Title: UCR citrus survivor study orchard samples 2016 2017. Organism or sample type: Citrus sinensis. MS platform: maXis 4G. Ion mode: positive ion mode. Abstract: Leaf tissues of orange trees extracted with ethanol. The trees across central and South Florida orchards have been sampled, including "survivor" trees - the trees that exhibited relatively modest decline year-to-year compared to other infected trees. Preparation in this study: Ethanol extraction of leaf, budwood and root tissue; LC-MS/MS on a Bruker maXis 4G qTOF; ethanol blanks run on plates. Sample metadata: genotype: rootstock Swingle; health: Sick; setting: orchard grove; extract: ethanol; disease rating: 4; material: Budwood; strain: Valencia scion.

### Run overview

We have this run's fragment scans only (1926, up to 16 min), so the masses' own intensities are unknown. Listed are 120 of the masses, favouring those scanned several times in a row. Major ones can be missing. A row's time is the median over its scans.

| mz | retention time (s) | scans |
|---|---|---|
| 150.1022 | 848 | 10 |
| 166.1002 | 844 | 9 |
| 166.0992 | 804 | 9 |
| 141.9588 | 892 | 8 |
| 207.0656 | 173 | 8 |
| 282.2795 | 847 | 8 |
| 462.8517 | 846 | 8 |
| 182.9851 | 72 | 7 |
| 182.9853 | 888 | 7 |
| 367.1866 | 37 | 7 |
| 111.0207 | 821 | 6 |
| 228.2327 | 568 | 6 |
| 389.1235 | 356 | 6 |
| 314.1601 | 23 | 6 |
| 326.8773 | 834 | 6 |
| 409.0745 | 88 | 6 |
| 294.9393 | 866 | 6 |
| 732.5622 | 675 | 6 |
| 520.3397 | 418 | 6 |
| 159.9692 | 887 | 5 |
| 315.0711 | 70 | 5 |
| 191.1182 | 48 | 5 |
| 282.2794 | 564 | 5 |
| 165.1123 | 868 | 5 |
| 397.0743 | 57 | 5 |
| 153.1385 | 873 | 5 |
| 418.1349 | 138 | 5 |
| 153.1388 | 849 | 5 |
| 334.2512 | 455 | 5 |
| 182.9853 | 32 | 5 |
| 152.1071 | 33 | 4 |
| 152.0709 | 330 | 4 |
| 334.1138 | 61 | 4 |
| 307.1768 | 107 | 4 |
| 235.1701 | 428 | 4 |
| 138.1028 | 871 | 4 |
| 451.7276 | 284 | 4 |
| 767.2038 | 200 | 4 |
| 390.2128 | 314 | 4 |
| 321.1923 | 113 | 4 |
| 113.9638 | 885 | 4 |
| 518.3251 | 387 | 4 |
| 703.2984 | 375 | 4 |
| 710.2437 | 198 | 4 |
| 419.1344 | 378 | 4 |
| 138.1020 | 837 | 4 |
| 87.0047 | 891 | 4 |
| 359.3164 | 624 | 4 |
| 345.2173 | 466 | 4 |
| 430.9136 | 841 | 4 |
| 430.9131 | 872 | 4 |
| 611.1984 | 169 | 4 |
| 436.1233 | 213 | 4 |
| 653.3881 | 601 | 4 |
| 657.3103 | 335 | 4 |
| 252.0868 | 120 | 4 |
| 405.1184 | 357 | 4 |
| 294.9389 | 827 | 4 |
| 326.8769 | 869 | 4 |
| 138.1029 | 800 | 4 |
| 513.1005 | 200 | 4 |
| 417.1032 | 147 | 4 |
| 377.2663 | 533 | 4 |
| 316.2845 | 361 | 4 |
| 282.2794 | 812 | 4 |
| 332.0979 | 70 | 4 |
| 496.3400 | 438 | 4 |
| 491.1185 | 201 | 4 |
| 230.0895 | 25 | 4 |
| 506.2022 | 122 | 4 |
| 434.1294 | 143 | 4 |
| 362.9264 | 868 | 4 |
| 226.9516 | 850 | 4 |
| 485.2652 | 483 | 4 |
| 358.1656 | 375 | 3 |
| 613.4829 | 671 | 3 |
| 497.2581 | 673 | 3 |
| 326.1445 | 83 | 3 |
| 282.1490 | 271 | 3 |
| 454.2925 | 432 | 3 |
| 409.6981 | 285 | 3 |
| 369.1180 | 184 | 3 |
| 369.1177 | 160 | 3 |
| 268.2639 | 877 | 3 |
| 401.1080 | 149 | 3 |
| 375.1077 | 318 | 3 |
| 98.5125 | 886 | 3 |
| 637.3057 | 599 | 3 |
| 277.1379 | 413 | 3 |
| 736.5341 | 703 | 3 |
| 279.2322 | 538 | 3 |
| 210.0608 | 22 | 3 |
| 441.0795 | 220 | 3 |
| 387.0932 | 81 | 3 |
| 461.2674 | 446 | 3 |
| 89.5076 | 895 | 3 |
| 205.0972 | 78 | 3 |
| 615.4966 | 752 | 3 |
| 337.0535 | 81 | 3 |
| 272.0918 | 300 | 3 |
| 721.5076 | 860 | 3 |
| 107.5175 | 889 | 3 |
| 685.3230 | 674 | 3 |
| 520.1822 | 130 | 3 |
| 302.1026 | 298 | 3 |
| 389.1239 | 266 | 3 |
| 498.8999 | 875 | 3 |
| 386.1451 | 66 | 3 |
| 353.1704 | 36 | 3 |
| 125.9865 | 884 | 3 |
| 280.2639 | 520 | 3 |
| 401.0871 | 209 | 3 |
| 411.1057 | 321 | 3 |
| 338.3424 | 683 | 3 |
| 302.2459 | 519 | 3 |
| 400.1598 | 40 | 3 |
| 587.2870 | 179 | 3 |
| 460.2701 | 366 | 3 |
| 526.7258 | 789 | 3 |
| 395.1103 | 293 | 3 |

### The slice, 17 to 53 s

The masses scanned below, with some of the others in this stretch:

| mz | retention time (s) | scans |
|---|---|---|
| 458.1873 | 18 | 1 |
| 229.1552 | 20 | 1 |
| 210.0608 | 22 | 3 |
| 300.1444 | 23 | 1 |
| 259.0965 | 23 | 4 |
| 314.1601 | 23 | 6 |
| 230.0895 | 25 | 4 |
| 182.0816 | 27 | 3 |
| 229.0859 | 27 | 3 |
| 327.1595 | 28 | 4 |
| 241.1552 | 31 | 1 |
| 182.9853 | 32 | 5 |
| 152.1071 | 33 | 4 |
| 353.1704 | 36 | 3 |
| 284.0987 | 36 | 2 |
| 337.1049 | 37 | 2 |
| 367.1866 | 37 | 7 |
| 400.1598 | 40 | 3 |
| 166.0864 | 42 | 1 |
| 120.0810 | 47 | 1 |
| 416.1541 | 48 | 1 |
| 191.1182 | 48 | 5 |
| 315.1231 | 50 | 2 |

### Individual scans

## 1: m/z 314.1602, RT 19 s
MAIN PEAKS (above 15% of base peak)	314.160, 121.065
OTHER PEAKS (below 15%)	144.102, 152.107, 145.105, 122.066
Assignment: Ion C15H24NO6+, likely [M+H]+ of C15H23NO6; structure open.
Peak formulas, by exact mass: 121.065: C8H9O+ | 144.102: C7H14NO2+ | 152.107: C9H14NO+ | 314.160: C15H24NO6+ (precursor)
Chance of each structure for C15H23NO6 [M+H]+: CNCCc1ccc(OC2OC(CO)C(O)C(O)C2O)cc1 (in silico) (23%) | something else (77%)

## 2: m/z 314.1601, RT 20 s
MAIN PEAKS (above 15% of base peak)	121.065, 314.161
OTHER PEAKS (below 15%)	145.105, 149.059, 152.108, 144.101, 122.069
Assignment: Ion C15H24NO6+, likely [M+H]+ of C15H23NO6; structure open.
Peak formulas, by exact mass: 121.065: C8H9O+ | 144.101: C7H14NO2+ | 149.059: C9H9O2+ | 152.108: C9H14NO+ | 314.161: C15H24NO6+ (precursor)
Chance of each structure for C15H23NO6 [M+H]+: CNCCc1ccc(OC2OC(CO)C(O)C(O)C2O)cc1 (in silico) (23%) | something else (77%)

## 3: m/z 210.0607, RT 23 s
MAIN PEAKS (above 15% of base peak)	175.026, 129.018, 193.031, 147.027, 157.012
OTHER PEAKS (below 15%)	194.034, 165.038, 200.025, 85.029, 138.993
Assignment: Composition C6H12NO7+; not identified further. A better scan would help confirm this.

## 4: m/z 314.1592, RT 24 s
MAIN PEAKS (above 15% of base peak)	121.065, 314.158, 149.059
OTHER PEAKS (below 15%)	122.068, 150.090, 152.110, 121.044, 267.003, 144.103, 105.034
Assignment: Ion formula probably C15H24NO6+. A better scan would help confirm this.
Peak formulas, by exact mass: 105.034: C7H5O+ | 121.065: C8H9O+ | 144.103: C7H14NO2+ | 149.059: C9H9O2+ | 314.158: C15H24NO6+ (precursor)

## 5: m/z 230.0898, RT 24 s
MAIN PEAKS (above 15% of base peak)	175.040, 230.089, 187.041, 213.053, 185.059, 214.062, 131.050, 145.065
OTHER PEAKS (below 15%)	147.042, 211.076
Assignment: Ion C14H13O3+, likely [M+H]+ of C14H12O3; structure open. What was isolated is the M+1 isotope of that ion.

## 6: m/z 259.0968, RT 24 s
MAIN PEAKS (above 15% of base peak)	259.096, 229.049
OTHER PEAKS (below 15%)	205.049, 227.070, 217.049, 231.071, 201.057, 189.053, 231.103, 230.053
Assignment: Composition C15H15O4+; not identified further.
Peak formulas, by exact mass: 189.053: C11H9O3+ (C4H6O lost) | 205.049: C11H9O4+ (C4H6 lost) | 217.049: C12H9O4+ (C3H6 lost) | 227.070: C14H11O3+ (CH4O lost) | 229.049: C13H9O4+ (C2H6 lost) | 231.103: C14H15O3+ (CO lost) | 259.096: C15H15O4+ (precursor)

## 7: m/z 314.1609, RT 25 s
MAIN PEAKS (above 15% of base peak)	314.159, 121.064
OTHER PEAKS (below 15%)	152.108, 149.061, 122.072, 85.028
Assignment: Ion C15H24NO6+, likely [M+H]+ of C15H23NO6; structure open.
Peak formulas, by exact mass: 85.028: C4H5O2+ | 121.064: C8H9O+ | 149.061: C9H9O2+ | 152.108: C9H14NO+ | 314.159: C15H24NO6+ (precursor)
Chance of each structure for C15H23NO6 [M+H]+: CNCCc1ccc(OC2OC(CO)C(O)C(O)C2O)cc1 (in silico) (23%) | something else (77%)

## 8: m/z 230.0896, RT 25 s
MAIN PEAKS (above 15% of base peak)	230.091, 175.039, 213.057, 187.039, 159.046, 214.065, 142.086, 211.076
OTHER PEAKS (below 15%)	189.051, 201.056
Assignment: Ion C14H13O3+, likely [M+H]+ of C14H12O3; structure open. What was isolated is the M+1 isotope of that ion.

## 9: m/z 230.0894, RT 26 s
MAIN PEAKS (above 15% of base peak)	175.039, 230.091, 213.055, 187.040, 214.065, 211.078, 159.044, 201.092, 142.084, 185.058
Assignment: Ion C14H13O3+, likely [M+H]+ of C14H12O3; structure open. What was isolated is the M+1 isotope of that ion.

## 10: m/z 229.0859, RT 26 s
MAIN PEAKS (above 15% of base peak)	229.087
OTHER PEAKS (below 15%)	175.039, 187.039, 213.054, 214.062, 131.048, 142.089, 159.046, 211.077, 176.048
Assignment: Ion C14H13O3+, likely [M+H]+ of C14H12O3; structure open.
Peak formulas, by exact mass: 131.048: C9H7O+ (C5H6O2 lost) | 175.039: C10H7O3+ (C4H6 lost) | 187.039: C11H7O3+ (C3H6 lost) | 211.077: C14H11O2+ (H2O lost) | 213.054: C13H9O3+ (CH4 lost) | 229.087: C14H13O3+ (precursor)
Chance of each structure for C14H12O3 [M+H]+: Seselin, CC1(C)C=Cc2c(ccc3ccc(=O)oc23)O1 (18%) | Xanthyletin, CC1(C)C=Cc2cc3ccc(=O)oc3cc2O1 (11%) | something else (71%)

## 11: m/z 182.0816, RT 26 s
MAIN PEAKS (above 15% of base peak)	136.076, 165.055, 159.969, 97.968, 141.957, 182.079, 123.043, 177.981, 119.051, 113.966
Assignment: Composition C9H12NO3+; not identified further. A better scan would help confirm this.

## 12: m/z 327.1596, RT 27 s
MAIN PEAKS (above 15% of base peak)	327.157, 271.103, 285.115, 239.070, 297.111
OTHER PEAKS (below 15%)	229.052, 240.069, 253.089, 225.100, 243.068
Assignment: Ion C20H23O4+, likely [M+H]+ of C20H22O4; structure open.

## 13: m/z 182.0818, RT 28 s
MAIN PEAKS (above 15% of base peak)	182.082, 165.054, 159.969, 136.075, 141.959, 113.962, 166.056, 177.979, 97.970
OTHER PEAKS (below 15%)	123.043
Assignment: Best structure, with high confidence: Tyrosine, NC(Cc1ccc(O)cc1)C(=O)O (C9H11NO3, [M+H]+).

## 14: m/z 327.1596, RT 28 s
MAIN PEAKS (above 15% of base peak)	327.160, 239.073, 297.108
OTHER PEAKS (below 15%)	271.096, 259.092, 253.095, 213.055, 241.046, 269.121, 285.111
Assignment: Ion C20H23O4+, likely [M+H]+ of C20H22O4; structure open.

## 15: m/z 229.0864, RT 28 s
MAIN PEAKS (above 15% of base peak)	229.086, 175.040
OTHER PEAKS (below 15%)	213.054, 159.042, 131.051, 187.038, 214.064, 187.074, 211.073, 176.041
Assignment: Composition C14H13O3+; not identified further.
Peak formulas, by exact mass: 131.051: C9H7O+ (C5H6O2 lost) | 175.040: C10H7O3+ (C4H6 lost) | 187.038: C11H7O3+ (C3H6 lost) | 187.074: C12H11O2+ (C2H2O lost) | 213.054: C13H9O3+ (CH4 lost) | 229.086: C14H13O3+ (precursor)

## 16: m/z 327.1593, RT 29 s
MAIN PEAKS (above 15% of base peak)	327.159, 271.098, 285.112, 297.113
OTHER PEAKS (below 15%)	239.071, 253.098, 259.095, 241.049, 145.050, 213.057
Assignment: Ion C20H23O4+, likely [M+H]+ of C20H22O4; structure open.
Peak formulas, by exact mass: 145.050: C6H9O4+ | 213.057: C13H9O3+ | 239.071: C15H11O3+ (C5H12O lost) | 241.049: C14H9O4+ (C6H14 lost) | 259.095: C15H15O4+ (C5H8 lost) | 271.098: C16H15O4+ (C4H8 lost) | 285.112: C17H17O4+ (C3H6 lost) | 297.113: C18H17O4+ (C2H6 lost) | 327.159: C20H23O4+ (precursor)
Chance of each structure for C20H22O4 [M+H]+: Dentatin, C=CC(C)(C)c1c2c(c(OC)c3ccc(=O)oc13)C=CC(C)(C)O2 (32%) | C=CC(C)(C)c1c(OC)c2c(c3ccc(=O)oc13)OC(C)(C)C=C2 (5%) | something else (63%)

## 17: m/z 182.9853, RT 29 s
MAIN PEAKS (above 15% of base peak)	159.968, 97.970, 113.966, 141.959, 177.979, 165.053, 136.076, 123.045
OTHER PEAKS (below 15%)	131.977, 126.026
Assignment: Likely inorganic or metal-containing ion.

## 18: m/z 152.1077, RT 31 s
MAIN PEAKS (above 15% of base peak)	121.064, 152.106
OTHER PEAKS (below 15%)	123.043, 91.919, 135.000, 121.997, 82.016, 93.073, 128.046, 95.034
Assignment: Composition C9H14NO+; not identified further. A better scan would help confirm this.
Peak formulas, by exact mass: 121.064: C8H9O+ (CH5N lost) | 152.106: C9H14NO+ (precursor)

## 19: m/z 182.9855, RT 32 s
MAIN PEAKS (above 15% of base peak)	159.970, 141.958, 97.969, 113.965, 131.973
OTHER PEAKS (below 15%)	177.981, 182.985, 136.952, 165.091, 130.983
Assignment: Likely inorganic or metal-containing ion.

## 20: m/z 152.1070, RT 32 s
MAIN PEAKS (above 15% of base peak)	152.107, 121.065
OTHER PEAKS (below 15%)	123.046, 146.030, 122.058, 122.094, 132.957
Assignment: Composition C9H14NO+; not identified further.
Peak formulas, by exact mass: 121.065: C8H9O+ (CH5N lost) | 152.107: C9H14NO+ (precursor)

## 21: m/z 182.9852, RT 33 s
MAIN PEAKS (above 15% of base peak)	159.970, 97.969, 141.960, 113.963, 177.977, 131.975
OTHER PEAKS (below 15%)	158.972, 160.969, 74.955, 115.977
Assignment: Likely inorganic or metal-containing ion.

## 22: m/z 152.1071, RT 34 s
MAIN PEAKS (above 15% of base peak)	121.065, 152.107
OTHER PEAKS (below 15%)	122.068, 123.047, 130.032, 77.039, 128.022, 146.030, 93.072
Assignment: Composition C9H14NO+; not identified further.
Peak formulas, by exact mass: 77.039: C6H5+ (C3H9NO lost) | 121.065: C8H9O+ (CH5N lost) | 152.107: C9H14NO+ (precursor)

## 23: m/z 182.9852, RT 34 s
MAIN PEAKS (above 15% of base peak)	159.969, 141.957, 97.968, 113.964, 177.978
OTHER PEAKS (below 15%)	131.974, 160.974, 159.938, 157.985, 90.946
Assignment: Likely inorganic or metal-containing ion.

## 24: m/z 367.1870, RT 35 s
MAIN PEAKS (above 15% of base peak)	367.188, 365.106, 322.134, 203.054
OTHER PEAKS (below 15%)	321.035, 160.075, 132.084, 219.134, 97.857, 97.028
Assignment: Composition C18H27N2O6+; not identified further. A better scan would help confirm this.

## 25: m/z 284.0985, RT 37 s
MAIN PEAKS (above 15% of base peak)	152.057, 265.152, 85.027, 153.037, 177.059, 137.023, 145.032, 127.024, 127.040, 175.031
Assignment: Ion formula probably C10H14N5O5+.
Peak formulas, by exact mass: 127.040: C6H7O3+ | 137.023: C7H5O3+ | 152.057: C5H6N5O+
Chance of each structure for C10H13N5O5 [M+H]+: Guanosine, Nc1nc2c(ncn2C2OC(CO)C(O)C2O)c(=O)[nH]1 (10%) | something else (90%)

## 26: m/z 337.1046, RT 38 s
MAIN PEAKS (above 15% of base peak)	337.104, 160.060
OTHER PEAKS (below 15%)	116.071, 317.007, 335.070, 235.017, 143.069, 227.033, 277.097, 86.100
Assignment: Ion formula probably C18H18NaO5+. This ion alone may not settle the call.

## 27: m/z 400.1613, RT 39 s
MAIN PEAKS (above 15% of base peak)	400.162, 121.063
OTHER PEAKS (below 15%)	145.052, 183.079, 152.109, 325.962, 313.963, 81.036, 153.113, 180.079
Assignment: Ion formula probably C18H26NO9+. A better scan would help confirm this.

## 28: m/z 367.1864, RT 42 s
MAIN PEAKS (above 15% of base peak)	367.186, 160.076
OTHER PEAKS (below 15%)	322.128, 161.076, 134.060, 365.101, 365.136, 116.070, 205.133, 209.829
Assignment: Ion C18H27N2O6+, likely [M+H]+ of C18H26N2O6; structure open.
Peak formulas, by exact mass: 116.070: C5H10NO2+ | 134.060: C8H8NO+ | 160.076: C10H10NO+ | 205.133: C12H17N2O+ | 322.128: C16H20NO6+ (C2H7N lost) | 367.186: C18H27N2O6+ (precursor)
Chance of each structure for C18H26N2O6 [M+H]+: CN(C)CCc1c[nH]c2ccc(OC3OC(CO)C(O)C(O)C3O)cc12 (54%) | CN(C)CCc1c[nH]c2cc(OC3OC(CO)C(O)C(O)C3O)ccc12 (18%) | something else (28%)

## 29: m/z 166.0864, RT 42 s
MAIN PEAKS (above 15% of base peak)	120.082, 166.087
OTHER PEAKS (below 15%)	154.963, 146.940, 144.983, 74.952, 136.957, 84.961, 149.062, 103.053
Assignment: [M+H]+ of C9H11NO2, probably Phenylalanine, NC(Cc1ccccc1)C(=O)O. Class: Carboxylic acids and derivatives. A better scan would help confirm this.
Peak formulas, by exact mass: 103.053: C8H7+ (CH5NO2 lost) | 120.082: C8H10N+ phenylalanine immonium | 166.087: C9H12NO2+ (precursor)
Chance of each structure for C9H11NO2 [M+H]+: Phenylalanine, NC(Cc1ccccc1)C(=O)O (81%) | something else (19%)

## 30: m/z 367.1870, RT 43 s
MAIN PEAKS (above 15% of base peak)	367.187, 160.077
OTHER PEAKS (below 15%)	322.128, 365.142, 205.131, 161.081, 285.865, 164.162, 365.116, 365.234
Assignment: Ion formula probably C18H27N2O6+.
Peak formulas, by exact mass: 160.077: C10H10NO+ | 322.128: C16H20NO6+ (C2H7N lost) | 367.187: C18H27N2O6+ (precursor)
Chance of each structure for C18H26N2O6 [M+H]+: CN(C)CCc1c[nH]c2ccc(OC3OC(CO)C(O)C(O)C3O)cc12 (16%) | COc1ccc2c(c1)c(CN(C)C)cn2C1OC(CO)C(O)C(O)C1O (in silico) (4%) | something else (80%)

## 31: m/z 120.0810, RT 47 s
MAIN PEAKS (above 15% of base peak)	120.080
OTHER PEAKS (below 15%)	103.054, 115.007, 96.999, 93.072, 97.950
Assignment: Composition C8H10N+; not identified further.

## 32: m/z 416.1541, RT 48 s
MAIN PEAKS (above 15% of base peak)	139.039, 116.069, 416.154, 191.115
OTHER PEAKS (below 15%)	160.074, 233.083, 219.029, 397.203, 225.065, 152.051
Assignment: Ion C18H26NO10+, likely [M+H]+ of C18H25NO10; structure open. A better scan would help confirm this.
Peak formulas, by exact mass: 139.039: C7H7O3+ | 219.029: C11H7O5+ | 416.154: C18H26NO10+ (precursor)

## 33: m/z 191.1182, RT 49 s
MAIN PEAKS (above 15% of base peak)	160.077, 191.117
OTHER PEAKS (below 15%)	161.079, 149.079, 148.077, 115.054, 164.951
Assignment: [M+H]+ of C11H14N2O, probably N-Methylserotonin, CNCCc1c[nH]c2ccc(O)cc12. A better scan would help confirm this.
Peak formulas, by exact mass: 115.054: C9H7+ (C2H8N2O lost) | 148.077: C9H10NO+ (C2H5N lost) | 160.077: C10H10NO+ (CH5N lost) | 191.117: C11H15N2O+ (precursor)
Chance of each structure for C11H14N2O [M+H]+: N-Methylserotonin, CNCCc1c[nH]c2ccc(O)cc12 (73%) | something else (27%)

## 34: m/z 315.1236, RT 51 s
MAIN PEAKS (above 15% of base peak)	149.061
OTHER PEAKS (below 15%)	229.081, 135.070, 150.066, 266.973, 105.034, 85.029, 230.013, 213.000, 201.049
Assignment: [M+H]+ of C18H18O5; best candidate, uncertain: Diethylene glycol dibenzoate, O=C(OCCOCCOC(=O)c1ccccc1)c1ccccc1.
Peak formulas, by exact mass: 85.029: C4H5O2+ | 105.034: C7H5O+ | 149.061: C9H9O2+
Chance of each structure for C18H18O5 [M+H]+: Diethylene glycol dibenzoate, O=C(OCCOCCOC(=O)c1ccccc1)c1ccccc1 (55%) | something else (45%)

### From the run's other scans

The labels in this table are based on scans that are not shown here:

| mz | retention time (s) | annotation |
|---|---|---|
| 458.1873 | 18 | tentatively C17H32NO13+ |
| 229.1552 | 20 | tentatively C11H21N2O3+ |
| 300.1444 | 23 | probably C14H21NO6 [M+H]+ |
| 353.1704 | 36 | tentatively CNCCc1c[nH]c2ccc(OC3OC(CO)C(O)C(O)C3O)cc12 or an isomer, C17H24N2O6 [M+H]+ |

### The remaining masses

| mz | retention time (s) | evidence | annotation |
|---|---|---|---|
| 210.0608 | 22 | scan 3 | probably C6H12NO7+ |
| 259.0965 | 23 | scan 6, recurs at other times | C15H15O4+ (perhaps background, or a peak's tail) |
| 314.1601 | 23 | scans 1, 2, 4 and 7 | probably C15H23NO6 [M+H]+ |
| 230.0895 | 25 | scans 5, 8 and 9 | perhaps an isotope peak of C14H13O3+ |
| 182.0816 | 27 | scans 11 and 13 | likely Tyrosine, C9H11NO3 [M+H]+ |
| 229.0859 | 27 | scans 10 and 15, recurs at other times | probably C14H12O3 [M+H]+ (perhaps background, or a peak's tail) |
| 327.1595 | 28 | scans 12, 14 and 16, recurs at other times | probably C20H22O4 [M+H]+ (perhaps background, or a peak's tail) |
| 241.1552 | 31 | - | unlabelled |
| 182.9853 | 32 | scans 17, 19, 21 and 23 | probably an inorganic or metal-containing ion |
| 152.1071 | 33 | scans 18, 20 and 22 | probably C9H14NO+ |
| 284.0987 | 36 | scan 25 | tentatively C10H14N5O5+ |
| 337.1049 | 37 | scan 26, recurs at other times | tentatively C18H18NaO5+ (perhaps background, or a peak's tail) |
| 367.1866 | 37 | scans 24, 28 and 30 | probably C18H26N2O6 [M+H]+ |
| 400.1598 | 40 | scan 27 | tentatively C18H26NO9+ |
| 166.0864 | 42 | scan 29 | likely Phenylalanine, C9H11NO2 [M+H]+ |
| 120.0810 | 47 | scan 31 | probably C8H10N+ |
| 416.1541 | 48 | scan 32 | probably C18H25NO10 [M+H]+ |
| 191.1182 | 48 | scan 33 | likely N-Methylserotonin, C11H14N2O [M+H]+ |
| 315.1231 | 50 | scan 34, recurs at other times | tentatively Diethylene glycol dibenzoate, C18H18O5 [M+H]+, usually a lab contaminant (perhaps background, or a peak's tail) |